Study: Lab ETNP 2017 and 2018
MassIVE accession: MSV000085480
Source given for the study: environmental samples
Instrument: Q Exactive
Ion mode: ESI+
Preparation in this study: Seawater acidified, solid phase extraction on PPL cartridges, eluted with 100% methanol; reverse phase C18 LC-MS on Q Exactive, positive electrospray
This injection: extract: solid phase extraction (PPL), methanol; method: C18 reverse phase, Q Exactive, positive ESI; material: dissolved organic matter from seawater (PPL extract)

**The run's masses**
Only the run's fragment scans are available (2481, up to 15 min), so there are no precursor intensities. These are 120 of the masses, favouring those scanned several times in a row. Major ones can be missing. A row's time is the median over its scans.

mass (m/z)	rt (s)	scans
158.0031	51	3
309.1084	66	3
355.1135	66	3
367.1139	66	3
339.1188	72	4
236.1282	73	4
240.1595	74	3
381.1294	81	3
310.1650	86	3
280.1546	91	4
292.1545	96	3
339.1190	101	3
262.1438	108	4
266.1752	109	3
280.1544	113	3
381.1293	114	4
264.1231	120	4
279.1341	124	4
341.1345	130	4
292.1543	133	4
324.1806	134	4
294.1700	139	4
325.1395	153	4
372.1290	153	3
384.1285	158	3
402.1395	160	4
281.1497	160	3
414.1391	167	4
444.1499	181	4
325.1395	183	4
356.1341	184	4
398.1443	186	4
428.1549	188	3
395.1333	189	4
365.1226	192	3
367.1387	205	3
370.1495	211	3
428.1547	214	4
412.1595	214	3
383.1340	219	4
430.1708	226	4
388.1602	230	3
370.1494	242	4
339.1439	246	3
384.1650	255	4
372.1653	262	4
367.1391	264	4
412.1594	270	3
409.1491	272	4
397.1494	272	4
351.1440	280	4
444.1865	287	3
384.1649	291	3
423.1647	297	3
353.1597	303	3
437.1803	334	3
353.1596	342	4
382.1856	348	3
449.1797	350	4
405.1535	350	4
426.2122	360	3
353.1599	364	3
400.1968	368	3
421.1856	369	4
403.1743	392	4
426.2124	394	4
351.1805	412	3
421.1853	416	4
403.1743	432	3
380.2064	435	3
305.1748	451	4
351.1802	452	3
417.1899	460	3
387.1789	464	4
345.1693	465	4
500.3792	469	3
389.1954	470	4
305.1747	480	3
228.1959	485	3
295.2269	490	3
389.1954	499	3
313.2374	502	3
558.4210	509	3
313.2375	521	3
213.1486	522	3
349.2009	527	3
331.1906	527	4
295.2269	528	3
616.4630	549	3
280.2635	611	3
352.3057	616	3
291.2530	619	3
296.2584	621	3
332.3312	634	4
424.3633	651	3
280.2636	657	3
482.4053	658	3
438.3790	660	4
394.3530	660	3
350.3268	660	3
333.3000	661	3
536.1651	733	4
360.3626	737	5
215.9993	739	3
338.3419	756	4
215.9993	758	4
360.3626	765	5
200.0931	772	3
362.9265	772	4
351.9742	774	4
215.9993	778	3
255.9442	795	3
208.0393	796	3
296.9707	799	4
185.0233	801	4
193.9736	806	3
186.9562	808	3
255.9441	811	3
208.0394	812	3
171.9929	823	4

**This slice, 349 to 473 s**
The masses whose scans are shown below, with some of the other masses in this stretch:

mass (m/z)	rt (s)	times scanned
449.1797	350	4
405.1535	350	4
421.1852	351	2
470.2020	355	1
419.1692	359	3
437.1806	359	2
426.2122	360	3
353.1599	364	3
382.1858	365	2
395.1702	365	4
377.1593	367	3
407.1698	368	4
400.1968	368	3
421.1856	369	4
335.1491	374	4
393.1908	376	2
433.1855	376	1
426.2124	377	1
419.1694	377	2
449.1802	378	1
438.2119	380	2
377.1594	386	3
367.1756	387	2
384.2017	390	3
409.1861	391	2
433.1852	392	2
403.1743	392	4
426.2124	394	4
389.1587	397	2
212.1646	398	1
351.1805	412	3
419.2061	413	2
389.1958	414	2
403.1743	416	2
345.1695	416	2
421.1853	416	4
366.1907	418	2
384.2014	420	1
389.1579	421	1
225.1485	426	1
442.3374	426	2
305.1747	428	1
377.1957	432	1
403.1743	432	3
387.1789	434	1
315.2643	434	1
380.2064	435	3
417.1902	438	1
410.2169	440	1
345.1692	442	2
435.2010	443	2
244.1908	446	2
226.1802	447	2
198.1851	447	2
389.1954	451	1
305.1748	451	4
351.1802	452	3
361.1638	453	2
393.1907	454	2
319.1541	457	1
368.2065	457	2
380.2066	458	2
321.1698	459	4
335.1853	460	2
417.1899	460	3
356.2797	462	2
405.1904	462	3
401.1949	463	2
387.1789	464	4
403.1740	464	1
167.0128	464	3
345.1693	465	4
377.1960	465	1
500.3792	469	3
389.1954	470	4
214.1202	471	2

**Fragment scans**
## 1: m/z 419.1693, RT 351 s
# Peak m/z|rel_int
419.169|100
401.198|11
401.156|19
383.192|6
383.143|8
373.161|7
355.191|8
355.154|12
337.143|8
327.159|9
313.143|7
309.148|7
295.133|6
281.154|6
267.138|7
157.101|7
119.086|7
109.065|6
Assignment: Ion formula C22H27O8+; adduct and structure open. A better scan would help confirm this.
Annotated peaks: 109.065 C7H9O+ | 119.086 C9H11+ | 157.101 C12H13+ | 267.138 C18H19O2+ | 281.154 C19H21O2+ | 295.133 C19H19O3+ | 309.148 C20H21O3+ | 313.143 C19H21O4+ | 327.159 C20H23O4+ | 337.143 C21H21O4+ | 355.154 C21H23O5+ | 419.169 C22H27O8+ precursor

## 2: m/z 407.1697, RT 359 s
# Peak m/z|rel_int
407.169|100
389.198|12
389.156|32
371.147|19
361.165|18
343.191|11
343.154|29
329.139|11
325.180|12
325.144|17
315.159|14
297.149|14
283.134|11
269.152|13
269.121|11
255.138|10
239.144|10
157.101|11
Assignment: Likely formula C21H26O8 ([M+H]+, ion C21H27O8+).
Annotated peaks: 157.101 C12H13+ | 255.138 C17H19O2+ | 283.134 C18H19O3+ | 297.149 C19H21O3+ | 315.159 C19H23O4+ | 325.144 C20H21O4+ | 329.139 C19H21O5+ | 343.154 C20H23O5+ | 361.165 C20H25O6+ | 407.169 C21H27O8+ precursor

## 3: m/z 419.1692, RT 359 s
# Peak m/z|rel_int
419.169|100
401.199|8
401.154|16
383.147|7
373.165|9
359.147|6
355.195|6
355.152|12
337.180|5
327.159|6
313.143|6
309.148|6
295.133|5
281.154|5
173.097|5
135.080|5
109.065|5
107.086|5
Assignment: Ion formula C22H27O8+; adduct and structure open.
Annotated peaks: 107.086 C8H11+ | 109.065 C7H9O+ | 135.080 C9H11O+ | 173.097 C12H13O+ | 281.154 C19H21O2+ | 295.133 C19H19O3+ | 309.148 C20H21O3+ | 313.143 C19H21O4+ | 327.159 C20H23O4+ | 373.165 C21H25O6+ | 419.169 C22H27O8+ precursor

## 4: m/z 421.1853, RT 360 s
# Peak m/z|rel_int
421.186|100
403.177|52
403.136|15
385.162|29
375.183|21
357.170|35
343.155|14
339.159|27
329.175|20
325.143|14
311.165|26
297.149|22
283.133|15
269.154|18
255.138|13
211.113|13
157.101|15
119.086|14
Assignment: Likely formula C22H28O8 ([M+H]+, ion C22H29O8+).
Annotated peaks: 119.086 C9H11+ | 157.101 C12H13+ | 255.138 C17H19O2+ | 269.154 C18H21O2+ | 283.133 C18H19O3+ | 297.149 C19H21O3+ | 311.165 C20H23O3+ | 325.143 C20H21O4+ | 329.175 C20H25O4+ | 339.159 C21H23O4+ | 343.155 C20H23O5+ | 357.170 C21H25O5+ | 421.186 C22H29O8+ precursor

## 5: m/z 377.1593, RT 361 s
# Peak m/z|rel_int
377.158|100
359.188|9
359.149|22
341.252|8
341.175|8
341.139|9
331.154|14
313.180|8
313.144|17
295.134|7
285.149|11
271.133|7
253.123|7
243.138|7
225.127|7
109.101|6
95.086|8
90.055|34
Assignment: Ion formula C20H25O7+; adduct and structure open.
Annotated peaks: 95.086 C7H11+ | 109.101 C8H13+ | 225.127 C16H17O+ | 243.138 C16H19O2+ | 253.123 C17H17O2+ | 271.133 C17H19O3+ | 285.149 C18H21O3+ | 295.134 C19H19O3+ | 313.144 C19H21O4+ | 331.154 C19H23O5+ | 341.139 C20H21O5+ | 359.149 C20H23O6+ | 377.158 C20H25O7+ precursor

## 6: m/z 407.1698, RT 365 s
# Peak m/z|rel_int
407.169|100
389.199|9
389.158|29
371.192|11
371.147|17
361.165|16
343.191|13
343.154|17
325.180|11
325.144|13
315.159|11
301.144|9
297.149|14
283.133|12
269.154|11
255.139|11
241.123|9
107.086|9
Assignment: Likely formula C21H26O8 ([M+H]+, ion C21H27O8+).
Annotated peaks: 107.086 C8H11+ | 241.123 C16H17O2+ | 255.139 C17H19O2+ | 269.154 C18H21O2+ | 283.133 C18H19O3+ | 297.149 C19H21O3+ | 301.144 C18H21O4+ | 315.159 C19H23O4+ | 325.144 C20H21O4+ | 343.154 C20H23O5+ | 361.165 C20H25O6+ | 407.169 C21H27O8+ precursor

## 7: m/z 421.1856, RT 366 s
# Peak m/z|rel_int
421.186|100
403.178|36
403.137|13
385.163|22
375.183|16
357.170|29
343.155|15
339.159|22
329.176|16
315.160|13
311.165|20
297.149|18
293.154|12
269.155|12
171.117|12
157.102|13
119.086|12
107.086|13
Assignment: Likely formula C22H28O8 ([M+H]+, ion C22H29O8+).
Annotated peaks: 107.086 C8H11+ | 119.086 C9H11+ | 157.102 C12H13+ | 171.117 C13H15+ | 293.154 C20H21O2+ | 297.149 C19H21O3+ | 311.165 C20H23O3+ | 315.160 C19H23O4+ | 329.176 C20H25O4+ | 339.159 C21H23O4+ | 343.155 C20H23O5+ | 357.170 C21H25O5+ | 421.186 C22H29O8+ precursor
Structure candidates for C22H28O8 [M+H]+, most likely first: CC1CC12C(=O)C1=C(C(=O)C2O)C2(C)CCCC(C)(CC(=O)O)C2C(O)C1OC=O 0.10 | none of these 0.90

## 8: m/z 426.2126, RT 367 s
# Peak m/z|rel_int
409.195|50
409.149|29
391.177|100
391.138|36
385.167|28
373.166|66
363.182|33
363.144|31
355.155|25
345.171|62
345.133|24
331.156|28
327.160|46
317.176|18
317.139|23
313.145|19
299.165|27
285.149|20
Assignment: Likely formula C21H28O8 ([M+NH4]+, ion C21H32NO8+).

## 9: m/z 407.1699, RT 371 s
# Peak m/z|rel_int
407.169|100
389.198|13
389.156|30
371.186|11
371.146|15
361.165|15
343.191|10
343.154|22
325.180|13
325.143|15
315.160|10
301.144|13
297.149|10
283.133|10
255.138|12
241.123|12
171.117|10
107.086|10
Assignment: Likely formula C21H26O8 ([M+H]+, ion C21H27O8+).
Annotated peaks: 107.086 C8H11+ | 171.117 C13H15+ | 241.123 C16H17O2+ | 255.138 C17H19O2+ | 283.133 C18H19O3+ | 297.149 C19H21O3+ | 301.144 C18H21O4+ | 315.160 C19H23O4+ | 325.143 C20H21O4+ | 343.154 C20H23O5+ | 361.165 C20H25O6+ | 407.169 C21H27O8+ precursor

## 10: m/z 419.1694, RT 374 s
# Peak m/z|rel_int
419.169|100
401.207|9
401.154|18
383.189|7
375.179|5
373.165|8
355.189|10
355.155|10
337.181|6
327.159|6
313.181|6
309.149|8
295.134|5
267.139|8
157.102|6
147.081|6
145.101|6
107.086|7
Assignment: Ion formula probably C22H27O8+. A better scan would help confirm this.
Annotated peaks: 107.086 C8H11+ | 145.101 C11H13+ | 147.081 C10H11O+ | 157.102 C12H13+ | 267.139 C18H19O2+ | 295.134 C19H19O3+ | 309.149 C20H21O3+ | 313.181 C20H25O3+ | 327.159 C20H23O4+ | 355.155 C21H23O5+ | 373.165 C21H25O6+ | 419.169 C22H27O8+ precursor

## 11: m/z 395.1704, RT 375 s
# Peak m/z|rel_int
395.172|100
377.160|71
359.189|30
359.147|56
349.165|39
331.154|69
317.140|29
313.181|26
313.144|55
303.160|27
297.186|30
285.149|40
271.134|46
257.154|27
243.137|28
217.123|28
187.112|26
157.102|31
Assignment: Likely formula C20H26O8 ([M+H]+, ion C20H27O8+).
Annotated peaks: 157.102 C12H13+ | 187.112 C13H15O+ | 217.123 C14H17O2+ | 243.137 C16H19O2+ | 257.154 C17H21O2+ | 271.134 C17H19O3+ | 285.149 C18H21O3+ | 303.160 C18H23O4+ | 313.144 C19H21O4+ | 331.154 C19H23O5+ | 349.165 C19H25O6+ | 377.160 C20H25O7+ | 395.172 C20H27O8+ precursor

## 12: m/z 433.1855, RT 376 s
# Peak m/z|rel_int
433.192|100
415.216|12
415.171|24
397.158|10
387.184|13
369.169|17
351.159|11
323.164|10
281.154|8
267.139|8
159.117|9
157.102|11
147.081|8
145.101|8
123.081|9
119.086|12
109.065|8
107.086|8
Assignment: Losses from the precursor: CH2O2 + H2O to 369.169. Fragments with one fitting formula: 159.117 C12H15+, 157.102 C12H13+, 145.101 C11H13+, 123.081 C8H11O+, 119.086 C9H11+, 109.065 C7H9O+, 107.086 C8H11+.

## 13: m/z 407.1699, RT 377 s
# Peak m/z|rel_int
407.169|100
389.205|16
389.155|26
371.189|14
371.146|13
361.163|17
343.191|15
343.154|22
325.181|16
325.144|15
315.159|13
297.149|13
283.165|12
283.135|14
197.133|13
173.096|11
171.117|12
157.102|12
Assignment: Likely formula C21H26O8 ([M+H]+, ion C21H27O8+).
Annotated peaks: 157.102 C12H13+ | 171.117 C13H15+ | 173.096 C12H13O+ | 197.133 C15H17+ | 297.149 C19H21O3+ | 315.159 C19H23O4+ | 325.144 C20H21O4+ | 343.154 C20H23O5+ | 407.169 C21H27O8+ precursor

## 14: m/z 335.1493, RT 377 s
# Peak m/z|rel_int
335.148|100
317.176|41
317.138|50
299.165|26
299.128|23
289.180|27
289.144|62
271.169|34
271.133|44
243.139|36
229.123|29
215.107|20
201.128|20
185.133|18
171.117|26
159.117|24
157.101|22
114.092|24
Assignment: Likely formula C18H22O6 ([M+H]+, ion C18H23O6+).
Annotated peaks: 157.101 C12H13+ | 159.117 C12H15+ | 171.117 C13H15+ | 185.133 C14H17+ | 201.128 C14H17O+ | 215.107 C14H15O2+ | 229.123 C15H17O2+ | 243.139 C16H19O2+ | 271.133 C17H19O3+ | 289.144 C17H21O4+ | 299.128 C18H19O4+ | 317.138 C18H21O5+ | 335.148 C18H23O6+ precursor

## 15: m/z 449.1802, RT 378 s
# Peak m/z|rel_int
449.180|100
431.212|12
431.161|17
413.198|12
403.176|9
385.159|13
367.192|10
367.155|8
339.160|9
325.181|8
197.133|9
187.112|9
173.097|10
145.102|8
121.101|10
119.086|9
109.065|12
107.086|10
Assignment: Ion formula probably C23H29O9+. A better scan would help confirm this.
Annotated peaks: 107.086 C8H11+ | 109.065 C7H9O+ | 119.086 C9H11+ | 121.101 C9H13+ | 145.102 C11H13+ | 173.097 C12H13O+ | 187.112 C13H15O+ | 197.133 C15H17+ | 325.181 C21H25O3+ | 367.155 C22H23O5+ | 403.176 C22H27O7+ | 449.180 C23H29O9+ precursor

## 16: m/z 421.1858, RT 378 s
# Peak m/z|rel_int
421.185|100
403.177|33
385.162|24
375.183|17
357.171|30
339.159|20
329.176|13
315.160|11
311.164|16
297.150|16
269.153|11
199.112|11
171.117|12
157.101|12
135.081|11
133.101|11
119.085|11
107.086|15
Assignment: Likely formula C22H28O8 ([M+H]+, ion C22H29O8+).
Annotated peaks: 107.086 C8H11+ | 119.085 C9H11+ | 133.101 C10H13+ | 135.081 C9H11O+ | 157.101 C12H13+ | 171.117 C13H15+ | 199.112 C14H15O+ | 269.153 C18H21O2+ | 297.150 C19H21O3+ | 311.164 C20H23O3+ | 315.160 C19H23O4+ | 339.159 C21H23O4+ | 357.171 C21H25O5+ | 421.185 C22H29O8+ precursor

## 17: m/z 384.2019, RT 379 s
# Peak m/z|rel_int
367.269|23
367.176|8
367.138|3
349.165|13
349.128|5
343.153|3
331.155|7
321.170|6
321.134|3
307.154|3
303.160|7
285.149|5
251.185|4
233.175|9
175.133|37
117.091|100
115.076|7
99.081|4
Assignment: Likely formula C19H26O7 ([M+NH4]+, ion C19H30NO7+).
Annotated peaks: 99.081 C6H11O+ | 115.076 C6H11O2+ | 117.091 C6H13O2+ | 175.133 C9H19O3+ | 233.175 C12H25O4+ | 285.149 C18H21O3+ | 303.160 C18H23O4+ | 321.170 C18H25O5+ | 331.155 C19H23O5+ | 349.165 C19H25O6+ | 367.176 C19H27O7+

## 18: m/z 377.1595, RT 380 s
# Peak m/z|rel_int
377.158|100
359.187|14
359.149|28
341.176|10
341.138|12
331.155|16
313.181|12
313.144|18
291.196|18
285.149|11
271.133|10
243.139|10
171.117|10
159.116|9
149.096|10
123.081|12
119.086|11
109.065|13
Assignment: Likely formula C20H24O7 ([M+H]+, ion C20H25O7+).
Annotated peaks: 109.065 C7H9O+ | 119.086 C9H11+ | 123.081 C8H11O+ | 149.096 C10H13O+ | 159.116 C12H15+ | 171.117 C13H15+ | 243.139 C16H19O2+ | 271.133 C17H19O3+ | 285.149 C18H21O3+ | 313.144 C19H21O4+ | 331.155 C19H23O5+ | 341.138 C20H21O5+ | 359.149 C20H23O6+ | 377.158 C20H25O7+ precursor
Structure candidates for C20H24O7 [M+H]+, most likely first: Ailanthone, C=C1C(O)C2(O)OCC34C(CC5C(C)=CC(=O)C(O)C5(C)C23)OC(=O)CC14 0.14 | Shinjudilactone, CC1=CC(=O)C(O)C2(C)C1CC1OC(=O)CC3C(C)C4(O)C(=O)OCC13C42 0.06 | none of these 0.80

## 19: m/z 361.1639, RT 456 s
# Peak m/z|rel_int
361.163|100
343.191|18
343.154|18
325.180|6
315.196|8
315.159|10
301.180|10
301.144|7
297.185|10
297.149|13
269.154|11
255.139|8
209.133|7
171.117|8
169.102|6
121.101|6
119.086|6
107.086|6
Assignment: Likely formula C20H24O6 ([M+H]+, ion C20H25O6+).
Annotated peaks: 107.086 C8H11+ | 119.086 C9H11+ | 121.101 C9H13+ | 169.102 C13H13+ | 171.117 C13H15+ | 209.133 C16H17+ | 255.139 C17H19O2+ | 269.154 C18H21O2+ | 297.149 C19H21O3+ | 301.144 C18H21O4+ | 315.159 C19H23O4+ | 343.154 C20H23O5+ | 361.163 C20H25O6+ precursor

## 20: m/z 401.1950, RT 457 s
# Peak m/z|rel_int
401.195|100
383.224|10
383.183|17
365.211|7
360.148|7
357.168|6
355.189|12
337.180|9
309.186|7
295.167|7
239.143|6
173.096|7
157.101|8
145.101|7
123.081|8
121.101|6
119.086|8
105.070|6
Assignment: Likely formula C23H28O6 ([M+H]+, ion C23H29O6+). A better scan would help confirm this.
Annotated peaks: 105.070 C8H9+ | 119.086 C9H11+ | 121.101 C9H13+ | 123.081 C8H11O+ | 145.101 C11H13+ | 157.101 C12H13+ | 173.096 C12H13O+ | 239.143 C17H19O+ | 309.186 C21H25O2+ | 337.180 C22H25O3+ | 401.195 C23H29O6+ precursor
Structure candidates for C23H28O6 [M+H]+, most likely first: CC12CCC(=O)C=C1CC(C(=O)O)C1C3CCC4(CCC(=O)O4)C3(C)CC3OC312 0.34 | CC12CC3OC34C(C3CC5(CC(=O)CCC54C)OC3=O)C1CCC21CCC(=O)O1 0.12 | CC12CCC(=O)C=C1C(O)C1C(=O)OC23CCC2(C)C(CCC24CCC(=O)O4)C13 0.08 | CC12CCC(=O)C=C1CC(C(=O)O)C1C2C(=O)CC2(C)C1CCC21CCC(=O)O1 0.06 | CC12CCC(=O)C=C1C(O)C(C(=O)O)C1C2=CCC2(C)C1CCC21CCC(=O)O1 0.03 | none of these 0.37

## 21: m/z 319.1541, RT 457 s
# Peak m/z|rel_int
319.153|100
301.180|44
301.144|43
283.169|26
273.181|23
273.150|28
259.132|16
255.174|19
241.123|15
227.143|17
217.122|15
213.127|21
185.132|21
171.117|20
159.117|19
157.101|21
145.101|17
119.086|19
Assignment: Ion formula C18H23O5+; adduct and structure open.
Annotated peaks: 119.086 C9H11+ | 145.101 C11H13+ | 157.101 C12H13+ | 159.117 C12H15+ | 171.117 C13H15+ | 185.132 C14H17+ | 213.127 C15H17O+ | 217.122 C14H17O2+ | 227.143 C16H19O+ | 241.123 C16H17O2+ | 259.132 C16H19O3+ | 301.144 C18H21O4+ | 319.153 C18H23O5+ precursor

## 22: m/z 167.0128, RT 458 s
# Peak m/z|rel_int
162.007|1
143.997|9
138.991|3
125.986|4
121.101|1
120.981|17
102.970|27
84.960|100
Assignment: Reads as inorganic or metal-containing ion.

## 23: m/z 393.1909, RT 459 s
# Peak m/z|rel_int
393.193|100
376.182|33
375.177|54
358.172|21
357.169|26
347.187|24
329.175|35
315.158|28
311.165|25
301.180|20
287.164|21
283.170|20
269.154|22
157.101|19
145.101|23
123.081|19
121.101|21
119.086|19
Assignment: Likely formula C21H28O7 ([M+H]+, ion C21H29O7+). Class: Prenol lipids.
Annotated peaks: 119.086 C9H11+ | 121.101 C9H13+ | 123.081 C8H11O+ | 145.101 C11H13+ | 157.101 C12H13+ | 269.154 C18H21O2+ | 283.170 C19H23O2+ | 287.164 C18H23O3+ | 301.180 C19H25O3+ | 311.165 C20H23O3+ | 329.175 C20H25O4+ | 357.169 C21H25O5+ | 393.193 C21H29O7+ precursor

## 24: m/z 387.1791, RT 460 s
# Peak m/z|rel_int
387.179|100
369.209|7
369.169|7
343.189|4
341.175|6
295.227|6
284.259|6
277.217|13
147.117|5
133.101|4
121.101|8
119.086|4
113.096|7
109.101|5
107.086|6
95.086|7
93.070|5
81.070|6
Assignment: Likely formula C20H28O6 ([M+Na]+, ion C20H28NaO6+).
Annotated peaks: 81.070 C6H9+ | 93.070 C7H9+ | 95.086 C7H11+ | 107.086 C8H11+ | 109.101 C8H13+ | 113.096 C7H13O+ | 119.086 C9H11+ | 121.101 C9H13+ | 133.101 C10H13+ | 147.117 C11H15+ | 387.179 C20H28NaO6+ precursor

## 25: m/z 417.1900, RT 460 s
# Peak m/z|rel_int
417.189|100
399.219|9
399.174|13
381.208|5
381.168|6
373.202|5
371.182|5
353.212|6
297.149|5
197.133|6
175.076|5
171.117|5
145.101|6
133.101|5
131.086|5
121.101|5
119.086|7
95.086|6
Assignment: Ion formula probably C23H29O7+. A better scan would help confirm this.
Annotated peaks: 95.086 C7H11+ | 119.086 C9H11+ | 121.101 C9H13+ | 131.086 C10H11+ | 133.101 C10H13+ | 145.101 C11H13+ | 171.117 C13H15+ | 175.076 C11H11O2+ | 197.133 C15H17+ | 297.149 C19H21O3+ | 373.202 C22H29O5+ | 417.189 C23H29O7+ precursor

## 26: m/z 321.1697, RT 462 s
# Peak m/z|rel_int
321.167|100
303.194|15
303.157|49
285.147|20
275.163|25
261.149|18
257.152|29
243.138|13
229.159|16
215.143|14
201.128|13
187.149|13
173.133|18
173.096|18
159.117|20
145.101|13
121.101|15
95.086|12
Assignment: Losses from the precursor: C2H4O2 to 261.149, C6H10O5 to 159.117. Fragments with one fitting formula: 173.133 C13H17+, 159.117 C12H15+, 145.101 C11H13+, 121.101 C9H13+, 95.086 C7H11+.

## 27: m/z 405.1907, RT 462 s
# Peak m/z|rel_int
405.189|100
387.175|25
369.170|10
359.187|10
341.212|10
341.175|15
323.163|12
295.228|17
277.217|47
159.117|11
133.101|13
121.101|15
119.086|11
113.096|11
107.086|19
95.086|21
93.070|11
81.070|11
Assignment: Likely formula C22H28O7 ([M+H]+, ion C22H29O7+).
Annotated peaks: 81.070 C6H9+ | 93.070 C7H9+ | 95.086 C7H11+ | 107.086 C8H11+ | 113.096 C7H13O+ | 119.086 C9H11+ | 121.101 C9H13+ | 133.101 C10H13+ | 159.117 C12H15+ | 341.175 C21H25O4+ | 369.170 C22H25O5+ | 405.189 C22H29O7+ precursor

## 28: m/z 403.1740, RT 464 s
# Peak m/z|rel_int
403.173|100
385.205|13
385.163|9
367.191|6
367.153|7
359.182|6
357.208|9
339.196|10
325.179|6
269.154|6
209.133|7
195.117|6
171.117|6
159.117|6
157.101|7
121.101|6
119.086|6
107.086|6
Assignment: Ion formula probably C22H27O7+. A better scan would help confirm this.
Annotated peaks: 107.086 C8H11+ | 119.086 C9H11+ | 121.101 C9H13+ | 157.101 C12H13+ | 159.117 C12H15+ | 171.117 C13H15+ | 195.117 C15H15+ | 209.133 C16H17+ | 269.154 C18H21O2+ | 325.179 C21H25O3+ | 367.153 C22H23O5+ | 403.173 C22H27O7+ precursor

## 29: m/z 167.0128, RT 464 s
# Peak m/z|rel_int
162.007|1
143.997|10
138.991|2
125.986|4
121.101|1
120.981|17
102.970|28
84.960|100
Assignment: Reads as inorganic or metal-containing ion.

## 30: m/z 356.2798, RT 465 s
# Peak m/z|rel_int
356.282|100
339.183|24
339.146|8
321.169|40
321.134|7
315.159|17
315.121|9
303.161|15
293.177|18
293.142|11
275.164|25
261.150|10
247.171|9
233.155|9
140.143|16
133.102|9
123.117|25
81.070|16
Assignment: Fragments with one fitting formula: 140.143 C9H18N+, 133.102 C10H13+, 123.117 C9H15+, 81.070 C6H9+.

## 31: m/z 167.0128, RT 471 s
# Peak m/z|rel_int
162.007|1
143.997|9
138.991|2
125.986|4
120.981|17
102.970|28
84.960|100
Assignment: Reads as inorganic or metal-containing ion.

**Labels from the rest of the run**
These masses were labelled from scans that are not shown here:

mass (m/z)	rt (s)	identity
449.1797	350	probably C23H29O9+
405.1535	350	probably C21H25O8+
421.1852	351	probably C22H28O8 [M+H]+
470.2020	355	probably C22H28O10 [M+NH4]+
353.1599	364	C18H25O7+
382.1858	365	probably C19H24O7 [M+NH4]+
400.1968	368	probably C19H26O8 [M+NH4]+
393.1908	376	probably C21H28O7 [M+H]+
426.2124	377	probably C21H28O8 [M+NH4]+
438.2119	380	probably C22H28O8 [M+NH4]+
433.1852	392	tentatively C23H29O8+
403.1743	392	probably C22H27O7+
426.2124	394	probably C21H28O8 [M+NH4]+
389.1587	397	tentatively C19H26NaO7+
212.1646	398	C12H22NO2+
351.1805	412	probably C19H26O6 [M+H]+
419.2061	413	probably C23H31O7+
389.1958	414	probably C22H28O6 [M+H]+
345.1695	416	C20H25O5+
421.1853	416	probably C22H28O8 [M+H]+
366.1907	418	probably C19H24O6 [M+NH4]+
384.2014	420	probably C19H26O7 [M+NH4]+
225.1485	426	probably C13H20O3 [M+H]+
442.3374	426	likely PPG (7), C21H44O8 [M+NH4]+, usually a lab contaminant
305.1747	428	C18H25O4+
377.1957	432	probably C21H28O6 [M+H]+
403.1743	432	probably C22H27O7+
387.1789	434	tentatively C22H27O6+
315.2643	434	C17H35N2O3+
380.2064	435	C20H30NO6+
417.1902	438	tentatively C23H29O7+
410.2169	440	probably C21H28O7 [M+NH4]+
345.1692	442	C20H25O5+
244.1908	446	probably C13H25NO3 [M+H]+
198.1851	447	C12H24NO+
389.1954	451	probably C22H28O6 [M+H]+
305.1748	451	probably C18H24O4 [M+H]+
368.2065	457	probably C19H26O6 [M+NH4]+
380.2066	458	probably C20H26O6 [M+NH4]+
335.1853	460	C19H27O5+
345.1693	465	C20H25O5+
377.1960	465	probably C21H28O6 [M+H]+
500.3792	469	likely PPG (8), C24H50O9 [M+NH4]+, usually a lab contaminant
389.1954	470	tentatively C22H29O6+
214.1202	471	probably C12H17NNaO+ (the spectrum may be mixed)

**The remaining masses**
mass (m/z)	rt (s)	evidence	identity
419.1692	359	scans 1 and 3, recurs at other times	probably C22H27O8+ (perhaps background, or a peak's tail)
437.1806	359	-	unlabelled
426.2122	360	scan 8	probably C21H28O8 [M+NH4]+
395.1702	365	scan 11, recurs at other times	probably C20H26O8 [M+H]+ (perhaps background, or a peak's tail)
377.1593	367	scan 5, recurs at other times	C20H25O7+ (perhaps background, or a peak's tail)
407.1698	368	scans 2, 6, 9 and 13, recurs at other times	probably C21H26O8 [M+H]+ (perhaps background, or a peak's tail)
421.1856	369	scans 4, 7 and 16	probably C22H28O8 [M+H]+
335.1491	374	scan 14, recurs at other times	probably C18H22O6 [M+H]+ (perhaps background, or a peak's tail)
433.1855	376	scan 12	unlabelled
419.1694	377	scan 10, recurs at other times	tentatively C22H27O8+ (perhaps background, or a peak's tail)
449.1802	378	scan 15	tentatively C23H29O9+
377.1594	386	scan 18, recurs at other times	probably C20H24O7 [M+H]+ (perhaps background, or a peak's tail)
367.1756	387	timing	probably [M+H]+ of the molecule that gives 384.2017 (C19H26O7)
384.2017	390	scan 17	probably C19H26O7 [M+NH4]+
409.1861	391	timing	probably [M+H]+ of the molecule that gives 426.2124 (C21H28O8)
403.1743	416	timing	probably [M+H-H2O]+ of the molecule that gives 421.1853 (C22H28O8)
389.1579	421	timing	probably [M+Na]+ of the molecule that gives 384.2014 (C19H26O7)
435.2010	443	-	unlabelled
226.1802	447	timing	probably [M+H-H2O]+ of the molecule that gives 244.1908 (C13H25NO3)
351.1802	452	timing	probably [M+H]+ of the molecule that gives 368.2065 (C19H26O6)
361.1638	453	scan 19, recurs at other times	probably C20H24O6 [M+H]+ (perhaps background, or a peak's tail)
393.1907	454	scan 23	probably C21H28O7 [M+H]+
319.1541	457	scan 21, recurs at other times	C18H23O5+ (perhaps background, or a peak's tail)
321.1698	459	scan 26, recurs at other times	unlabelled (perhaps background, or a peak's tail)
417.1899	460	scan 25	tentatively C23H29O7+
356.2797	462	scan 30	unlabelled
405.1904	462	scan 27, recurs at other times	probably C22H28O7 [M+H]+ (perhaps background, or a peak's tail)
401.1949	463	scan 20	probably C23H28O6 [M+H]+
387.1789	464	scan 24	probably C20H28O6 [M+Na]+
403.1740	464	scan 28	tentatively C22H27O7+
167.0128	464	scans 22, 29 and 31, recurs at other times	probably an inorganic or metal-containing ion (perhaps background, or a peak's tail)

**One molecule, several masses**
- At 390 s, 2 masses probably come from one molecule, C19H26O7: 384.2017 [M+NH4]+ and 367.1756 [M+H]+.
- At 394 s, 2 masses probably come from one molecule, C21H28O8: 426.2124 [M+NH4]+ and 409.1861 [M+H]+.
- At 416 s, 2 masses probably come from one molecule, C22H28O8: 421.1853 [M+H]+ and 403.1743 [M+H-H2O]+.
- At 420 s, 2 masses probably come from one molecule, C19H26O7: 384.2014 [M+NH4]+ and 389.1579 [M+Na]+.
- At 446 s, 2 masses probably come from one molecule, C13H25NO3: 244.1908 [M+H]+ and 226.1802 [M+H-H2O]+.
- At 457 s, 2 masses probably come from one molecule, C19H26O6: 368.2065 [M+NH4]+ and 351.1802 [M+H]+.